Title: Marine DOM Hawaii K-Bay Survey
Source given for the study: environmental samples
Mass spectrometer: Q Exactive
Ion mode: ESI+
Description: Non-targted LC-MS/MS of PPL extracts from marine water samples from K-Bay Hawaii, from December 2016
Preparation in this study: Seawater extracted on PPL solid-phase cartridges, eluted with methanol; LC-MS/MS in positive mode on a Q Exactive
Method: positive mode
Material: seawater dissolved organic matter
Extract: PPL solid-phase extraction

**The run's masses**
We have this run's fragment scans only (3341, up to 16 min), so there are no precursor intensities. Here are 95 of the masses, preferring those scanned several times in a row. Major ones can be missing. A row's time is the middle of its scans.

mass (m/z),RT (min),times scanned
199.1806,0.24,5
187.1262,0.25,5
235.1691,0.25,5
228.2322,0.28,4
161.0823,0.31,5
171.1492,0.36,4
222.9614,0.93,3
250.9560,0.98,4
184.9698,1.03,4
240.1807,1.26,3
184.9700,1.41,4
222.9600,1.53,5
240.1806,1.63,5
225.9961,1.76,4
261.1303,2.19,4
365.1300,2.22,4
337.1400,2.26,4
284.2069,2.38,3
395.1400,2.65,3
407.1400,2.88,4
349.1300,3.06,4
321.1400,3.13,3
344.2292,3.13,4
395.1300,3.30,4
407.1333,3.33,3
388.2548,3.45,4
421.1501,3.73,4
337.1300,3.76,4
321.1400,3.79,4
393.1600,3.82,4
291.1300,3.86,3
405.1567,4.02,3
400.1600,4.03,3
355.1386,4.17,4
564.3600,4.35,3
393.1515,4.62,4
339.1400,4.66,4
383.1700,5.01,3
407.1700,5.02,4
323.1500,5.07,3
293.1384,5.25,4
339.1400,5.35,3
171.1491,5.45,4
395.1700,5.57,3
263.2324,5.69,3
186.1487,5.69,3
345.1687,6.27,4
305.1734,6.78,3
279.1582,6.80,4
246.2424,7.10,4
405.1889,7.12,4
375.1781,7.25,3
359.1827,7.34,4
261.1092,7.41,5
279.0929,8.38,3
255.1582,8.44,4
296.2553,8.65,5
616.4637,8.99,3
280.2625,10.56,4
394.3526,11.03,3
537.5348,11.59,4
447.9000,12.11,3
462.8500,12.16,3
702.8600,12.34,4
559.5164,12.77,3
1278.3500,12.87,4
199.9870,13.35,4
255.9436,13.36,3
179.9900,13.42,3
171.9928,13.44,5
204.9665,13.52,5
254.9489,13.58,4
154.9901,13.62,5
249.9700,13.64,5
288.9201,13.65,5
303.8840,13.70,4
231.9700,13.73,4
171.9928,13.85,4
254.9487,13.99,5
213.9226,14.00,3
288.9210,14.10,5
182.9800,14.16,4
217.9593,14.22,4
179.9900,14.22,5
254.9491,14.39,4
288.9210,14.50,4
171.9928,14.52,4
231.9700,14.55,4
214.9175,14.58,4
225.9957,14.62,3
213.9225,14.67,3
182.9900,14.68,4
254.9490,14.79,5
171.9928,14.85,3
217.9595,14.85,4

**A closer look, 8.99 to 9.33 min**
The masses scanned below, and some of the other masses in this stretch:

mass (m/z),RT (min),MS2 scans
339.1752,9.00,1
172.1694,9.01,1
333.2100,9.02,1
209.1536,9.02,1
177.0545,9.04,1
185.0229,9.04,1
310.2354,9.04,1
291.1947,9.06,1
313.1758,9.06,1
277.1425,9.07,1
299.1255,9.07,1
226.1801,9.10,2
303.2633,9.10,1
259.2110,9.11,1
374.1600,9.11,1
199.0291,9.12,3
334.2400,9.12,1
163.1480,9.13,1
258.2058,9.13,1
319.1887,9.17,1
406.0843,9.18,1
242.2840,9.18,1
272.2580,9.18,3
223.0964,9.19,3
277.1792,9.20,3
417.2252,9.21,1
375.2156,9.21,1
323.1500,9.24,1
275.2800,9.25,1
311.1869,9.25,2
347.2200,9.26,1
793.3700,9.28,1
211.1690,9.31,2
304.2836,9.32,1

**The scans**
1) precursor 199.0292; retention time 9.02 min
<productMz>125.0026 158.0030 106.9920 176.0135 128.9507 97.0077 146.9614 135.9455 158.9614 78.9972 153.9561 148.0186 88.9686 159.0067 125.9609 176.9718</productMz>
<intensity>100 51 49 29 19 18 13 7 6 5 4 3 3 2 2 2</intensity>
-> Likely iron adduct ion: FeC7H13NO2+. This scan alone may not settle the call.

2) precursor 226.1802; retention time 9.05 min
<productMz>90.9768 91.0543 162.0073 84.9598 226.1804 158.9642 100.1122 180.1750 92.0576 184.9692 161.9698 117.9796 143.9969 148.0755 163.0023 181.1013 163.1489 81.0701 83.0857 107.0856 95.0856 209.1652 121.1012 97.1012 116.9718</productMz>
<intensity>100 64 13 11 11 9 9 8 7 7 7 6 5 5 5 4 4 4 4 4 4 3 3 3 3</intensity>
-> Best ion formula, uncertain: C13H24NO2+. Much of the strong signal is not assigned to this ion.

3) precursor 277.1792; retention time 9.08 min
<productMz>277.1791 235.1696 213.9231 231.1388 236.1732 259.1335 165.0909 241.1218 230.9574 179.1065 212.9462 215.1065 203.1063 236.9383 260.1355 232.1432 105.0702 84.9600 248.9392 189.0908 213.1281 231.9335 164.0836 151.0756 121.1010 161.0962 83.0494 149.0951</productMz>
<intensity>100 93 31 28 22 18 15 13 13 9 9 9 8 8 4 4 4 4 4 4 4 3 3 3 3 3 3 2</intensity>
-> Ion C17H25O3+, likely [M+H]+ of C17H24O3; structure open.
Fragment ions:
277.1791: C17H25O3+ (precursor)
235.1696: C15H23O2+ (C2H2O lost)
231.1388: C15H19O2+ (C2H6O lost)
215.1065: C14H15O2+
213.1281: C15H17O+
203.1063: C13H15O2+ (C4H10O lost)
189.0908: C12H13O2+ (C5H12O lost)
179.1065: C11H15O2+ (C6H10O lost)
165.0909: C10H13O2+ (C7H12O lost)
105.0702: C8H9+ (C9H16O3 lost)

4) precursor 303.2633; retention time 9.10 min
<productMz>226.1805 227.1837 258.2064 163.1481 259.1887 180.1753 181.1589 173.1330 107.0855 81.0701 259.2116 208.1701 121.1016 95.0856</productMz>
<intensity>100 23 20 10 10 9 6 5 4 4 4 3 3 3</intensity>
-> [M+NH4]+ of C16H31NO3; a weak lead is Gly-C14:0, CCCCCCCCCCCCCC(=O)NCC(=O)O or something close to it.
Candidates for C16H31NO3 [M+NH4]+, with the chance of each:
0.09 Gly-C14:0, CCCCCCCCCCCCCC(=O)NCC(=O)O
0.03 CC(C)NC(=O)CCCCCCCCCCCC(=O)O (in silico)
0.88 none of these
Fragment ions:
258.2064: C14H28NO3+ (C2H7N lost)
226.1805: C13H24NO2+
163.1481: C12H19+
107.0855: C8H11+
81.0701: C6H9+

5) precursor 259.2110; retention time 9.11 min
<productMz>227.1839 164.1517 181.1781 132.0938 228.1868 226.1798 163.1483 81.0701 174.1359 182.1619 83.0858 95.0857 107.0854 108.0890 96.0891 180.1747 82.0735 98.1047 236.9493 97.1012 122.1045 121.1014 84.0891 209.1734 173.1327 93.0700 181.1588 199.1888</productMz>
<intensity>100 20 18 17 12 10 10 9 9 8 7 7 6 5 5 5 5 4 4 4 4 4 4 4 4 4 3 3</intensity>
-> By mass alone: 83.0858 C6H11+.

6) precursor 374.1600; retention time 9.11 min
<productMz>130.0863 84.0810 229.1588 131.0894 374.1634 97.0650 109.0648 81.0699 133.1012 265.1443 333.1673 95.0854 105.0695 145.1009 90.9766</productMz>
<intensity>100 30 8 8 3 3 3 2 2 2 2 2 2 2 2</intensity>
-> Candidate ion formulas, none certain: C20H24NO6+, score 0.70. If C20H24NO6+: fragments: 229.1588 C16H21O+, 130.0863 C6H12NO2+, 84.0810 C5H10N+.

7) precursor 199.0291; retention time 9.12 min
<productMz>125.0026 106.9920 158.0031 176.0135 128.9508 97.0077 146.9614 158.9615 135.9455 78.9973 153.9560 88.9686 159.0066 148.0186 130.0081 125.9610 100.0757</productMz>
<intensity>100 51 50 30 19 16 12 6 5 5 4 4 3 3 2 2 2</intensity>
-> Likely iron adduct ion: FeC7H13NO2+. This scan alone may not settle the call.

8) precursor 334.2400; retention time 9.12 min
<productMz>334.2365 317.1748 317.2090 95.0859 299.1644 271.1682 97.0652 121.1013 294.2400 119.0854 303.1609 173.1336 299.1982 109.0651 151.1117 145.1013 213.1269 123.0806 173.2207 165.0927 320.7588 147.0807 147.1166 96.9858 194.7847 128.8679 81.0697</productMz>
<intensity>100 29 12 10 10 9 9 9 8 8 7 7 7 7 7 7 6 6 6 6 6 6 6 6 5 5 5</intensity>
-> By mass alone: 173.1336 C13H17+, 145.1013 C11H13+, 121.1013 C9H13+, 119.0854 C9H11+, 97.0652 C6H9O+, 95.0859 C7H11+, 81.0697 C6H9+.

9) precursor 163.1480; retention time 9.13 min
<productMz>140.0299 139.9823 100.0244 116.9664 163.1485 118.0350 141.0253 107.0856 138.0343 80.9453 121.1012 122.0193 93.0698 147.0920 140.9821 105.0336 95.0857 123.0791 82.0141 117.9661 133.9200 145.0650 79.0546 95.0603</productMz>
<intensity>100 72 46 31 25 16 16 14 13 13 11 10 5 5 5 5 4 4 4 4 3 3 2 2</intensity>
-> Best ion formula, uncertain: C12H19+. May be an in-source fragment. Much of the strong signal is not assigned to this ion.

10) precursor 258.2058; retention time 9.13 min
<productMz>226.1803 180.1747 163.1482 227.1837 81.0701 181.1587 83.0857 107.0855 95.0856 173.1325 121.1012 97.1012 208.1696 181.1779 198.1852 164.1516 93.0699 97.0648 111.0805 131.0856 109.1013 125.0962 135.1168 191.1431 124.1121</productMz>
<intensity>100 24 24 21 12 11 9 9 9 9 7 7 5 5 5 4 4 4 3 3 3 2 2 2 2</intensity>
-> Ion C14H28NO3+, likely [M+H]+ of C14H27NO3; structure open.
Candidates for C14H27NO3 [M+H]+, with the chance of each:
0.09 COC(=O)CCCCCCCCCCCC(N)=O (in silico)
0.03 14-amino-14-oxotetradecanoic acid, NC(=O)CCCCCCCCCCCCC(=O)O (in silico)
0.88 none of these
Fragment ions:
226.1803: C13H24NO2+ (CH4O lost)
208.1696: C13H22NO+
198.1852: C12H24NO+ (C2H4O2 lost)
181.1587: C12H21O+ (C2H7NO2 lost)
180.1747: C12H22N+ (C2H6O3 lost)
173.1325: C13H17+
163.1482: C12H19+
121.1012: C9H13+
107.0855: C8H11+
97.1012: C7H13+ (C7H15NO3 lost)
95.0856: C7H11+ (C7H17NO3 lost)
93.0699: C7H9+
83.0857: C6H11+ (C8H17NO3 lost)
81.0701: C6H9+ (C8H19NO3 lost)

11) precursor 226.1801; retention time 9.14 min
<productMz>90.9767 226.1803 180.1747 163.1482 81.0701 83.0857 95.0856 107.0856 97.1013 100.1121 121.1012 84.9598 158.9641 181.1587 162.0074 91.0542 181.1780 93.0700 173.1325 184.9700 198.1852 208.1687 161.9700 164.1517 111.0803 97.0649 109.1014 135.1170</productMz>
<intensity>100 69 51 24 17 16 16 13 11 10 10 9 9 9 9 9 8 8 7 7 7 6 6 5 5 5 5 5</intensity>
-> Best ion formula, uncertain: C13H24NO2+.
Fragment ions:
226.1803: C13H24NO2+ (precursor)
208.1687: C13H22NO+ (H2O lost)
198.1852: C12H24NO+ (CO lost)
181.1587: C12H21O+ (CH3NO lost)
180.1747: C12H22N+ (CH2O2 lost)
173.1325: C13H17+ (2 H2O + NH3 lost)
163.1482: C12H19+ (CH5NO2 lost)
135.1170: C10H15+ (C3H9NO2 lost)
121.1012: C9H13+ (C4H11NO2 lost)
111.0803: C7H11O+ (C6H13NO lost)
109.1014: C8H13+ (C5H11NO2 lost)
107.0856: C8H11+ (C5H13NO2 lost)
100.1121: C6H14N+ (C7H10O2 lost)
97.1013: C7H13+ (C6H11NO2 lost)
97.0649: C6H9O+ (C7H15NO lost)
95.0856: C7H11+ (C6H13NO2 lost)
93.0700: C7H9+ (C6H15NO2 lost)
91.0542: C7H7+
83.0857: C6H11+ (C7H13NO2 lost)
81.0701: C6H9+ (C7H15NO2 lost)

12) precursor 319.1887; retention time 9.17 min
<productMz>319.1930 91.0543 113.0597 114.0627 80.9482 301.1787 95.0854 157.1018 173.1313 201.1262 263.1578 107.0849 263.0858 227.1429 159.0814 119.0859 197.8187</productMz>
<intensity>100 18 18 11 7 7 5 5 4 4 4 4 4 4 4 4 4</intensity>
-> Best ion formula, uncertain: C19H27O4+. This scan alone may not settle the call.
Candidates for C19H26O4 [M+H]+, with the chance of each:
0.12 CC12CCC3C(CCC4=C(O)C(=O)CCC43C)C1CCC(=O)O2
0.09 CC12CCC3C(CCC4=C(O)C(=O)CCC43C)C1CC(=O)OC2
0.08 CC12CCC3(O)C(CCC4=C(O)C(=O)CCC43C)C1CCC2=O
0.06 CC12CCC3C(CC(=O)C4(O)CC(=O)CCC34C)C1CCC2=O
0.04 CC1CCC2C(C)CC3C4C(C)(C)OC(=O)C4(C)C(=O)C23C1=O
0.61 none of these
Fragment ions:
319.1930: C19H27O4+ (precursor)
301.1787: C19H25O3+ (H2O lost)
227.1429: C16H19O+ (C3H8O3 lost)
201.1262: C14H17O+ (C5H10O3 lost)
159.0814: C11H11O+ (C8H16O3 lost)
157.1018: C12H13+ (C7H14O4 lost)
119.0859: C9H11+
113.0597: C6H9O2+
107.0849: C8H11+
95.0854: C7H11+
91.0543: C7H7+

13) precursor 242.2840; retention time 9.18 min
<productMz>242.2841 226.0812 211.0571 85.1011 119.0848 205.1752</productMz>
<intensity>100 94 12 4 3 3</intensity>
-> Best ion formula, uncertain: C16H36N+. Much of the strong signal is not assigned to this ion.

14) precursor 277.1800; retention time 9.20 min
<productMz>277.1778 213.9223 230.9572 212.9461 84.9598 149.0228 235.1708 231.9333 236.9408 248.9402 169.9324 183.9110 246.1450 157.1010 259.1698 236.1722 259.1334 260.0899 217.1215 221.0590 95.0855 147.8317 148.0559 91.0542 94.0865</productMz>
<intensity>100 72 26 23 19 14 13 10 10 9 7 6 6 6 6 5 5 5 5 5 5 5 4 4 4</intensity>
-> Best ion formula, uncertain: C17H25O3+. This scan alone may not settle the call. Much of the strong signal is not assigned to this ion.

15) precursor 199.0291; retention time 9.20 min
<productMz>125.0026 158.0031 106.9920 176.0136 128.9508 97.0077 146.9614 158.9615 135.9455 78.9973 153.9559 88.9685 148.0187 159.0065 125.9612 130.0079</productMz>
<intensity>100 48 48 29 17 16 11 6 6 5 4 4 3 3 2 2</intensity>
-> Likely iron adduct ion: FeC7H13NO2+. This scan alone may not settle the call.

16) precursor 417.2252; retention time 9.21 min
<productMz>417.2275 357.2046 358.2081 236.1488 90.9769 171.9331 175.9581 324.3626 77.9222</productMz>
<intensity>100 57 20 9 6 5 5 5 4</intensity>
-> Best ion formula, uncertain: C22H34NaO6+. This scan alone may not settle the call.
Fragment ions:
417.2275: C22H34NaO6+ (precursor)
357.2046: C20H30NaO4+ (C2H4O2 lost)

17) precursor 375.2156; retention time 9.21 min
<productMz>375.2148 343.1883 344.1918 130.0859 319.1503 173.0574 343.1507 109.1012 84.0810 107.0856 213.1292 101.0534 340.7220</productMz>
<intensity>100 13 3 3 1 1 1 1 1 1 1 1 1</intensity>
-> Precursor loses CH4O to 343.1883. By mass alone: 109.1012 C8H13+, 84.0810 C5H10N+.

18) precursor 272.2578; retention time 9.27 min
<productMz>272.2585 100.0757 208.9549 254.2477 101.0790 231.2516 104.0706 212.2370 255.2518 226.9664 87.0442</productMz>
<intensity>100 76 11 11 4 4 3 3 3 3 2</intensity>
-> Ion C16H34NO2+, likely [M+H]+ of C16H33NO2; structure open.
Candidates for C16H33NO2 [M+H]+, with the chance of each:
0.23 4-dodecyl-4-oxidomorpholin-4-ium, CCCCCCCCCCCC[N+]1([O-])CCOCC1
0.77 none of these
Fragment ions:
272.2585: C16H34NO2+ (precursor)
254.2477: C16H32NO+ (H2O lost)
212.2370: C14H30N+ (C2H4O2 lost)
104.0706: C4H10NO2+ (C12H24 lost)
100.0757: C5H10NO+ (C11H24O lost)

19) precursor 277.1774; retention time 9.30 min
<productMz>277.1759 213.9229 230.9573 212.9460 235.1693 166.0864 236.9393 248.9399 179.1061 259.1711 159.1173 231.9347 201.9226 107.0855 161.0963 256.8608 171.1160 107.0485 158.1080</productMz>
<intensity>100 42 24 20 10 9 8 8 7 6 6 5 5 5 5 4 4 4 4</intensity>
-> Best ion formula, uncertain: C15H26NaO3+. This scan alone may not settle the call.

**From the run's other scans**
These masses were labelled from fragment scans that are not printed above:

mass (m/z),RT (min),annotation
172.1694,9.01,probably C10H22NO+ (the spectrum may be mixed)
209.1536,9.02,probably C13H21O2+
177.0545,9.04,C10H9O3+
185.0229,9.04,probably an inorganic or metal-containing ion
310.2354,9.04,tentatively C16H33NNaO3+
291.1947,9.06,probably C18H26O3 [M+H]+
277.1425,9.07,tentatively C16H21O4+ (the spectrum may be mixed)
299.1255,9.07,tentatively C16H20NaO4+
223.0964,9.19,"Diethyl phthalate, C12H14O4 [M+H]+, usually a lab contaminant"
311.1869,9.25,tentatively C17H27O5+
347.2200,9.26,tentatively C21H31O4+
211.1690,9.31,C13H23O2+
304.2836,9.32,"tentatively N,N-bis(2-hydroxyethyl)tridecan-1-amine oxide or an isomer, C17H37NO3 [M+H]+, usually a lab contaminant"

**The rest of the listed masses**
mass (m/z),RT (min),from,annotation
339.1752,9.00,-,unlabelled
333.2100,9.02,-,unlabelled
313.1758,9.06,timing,probably [M+Na]+ of the molecule that gives 291.1947 (C18H26O3)
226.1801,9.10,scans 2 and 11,tentatively C13H24NO2+ (the spectrum may be mixed)
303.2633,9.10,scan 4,"tentatively Gly-C14:0 or an isomer, C16H31NO3 [M+NH4]+"
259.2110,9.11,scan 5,unlabelled
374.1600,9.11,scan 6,unlabelled
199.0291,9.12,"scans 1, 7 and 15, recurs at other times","probably an iron adduct ion (perhaps background, or a peak's tail)"
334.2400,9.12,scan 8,unlabelled
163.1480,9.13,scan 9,tentatively C12H19+ (the spectrum may be mixed)
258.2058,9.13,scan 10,probably C14H27NO3 [M+H]+
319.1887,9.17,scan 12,tentatively C19H27O4+
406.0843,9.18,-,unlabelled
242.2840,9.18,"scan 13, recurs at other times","tentatively C16H36N+ (the spectrum may be mixed) (perhaps background, or a peak's tail)"
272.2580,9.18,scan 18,probably C16H33NO2 [M+H]+
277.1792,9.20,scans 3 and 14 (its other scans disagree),probably C17H24O3 [M+H]+
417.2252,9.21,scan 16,tentatively C22H34NaO6+
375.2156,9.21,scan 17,unlabelled
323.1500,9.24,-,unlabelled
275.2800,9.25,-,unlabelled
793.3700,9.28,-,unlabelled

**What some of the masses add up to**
- At 9.06 min, 2 masses probably come from one molecule, C18H26O3: 291.1947 [M+H]+ and 313.1758 [M+Na]+.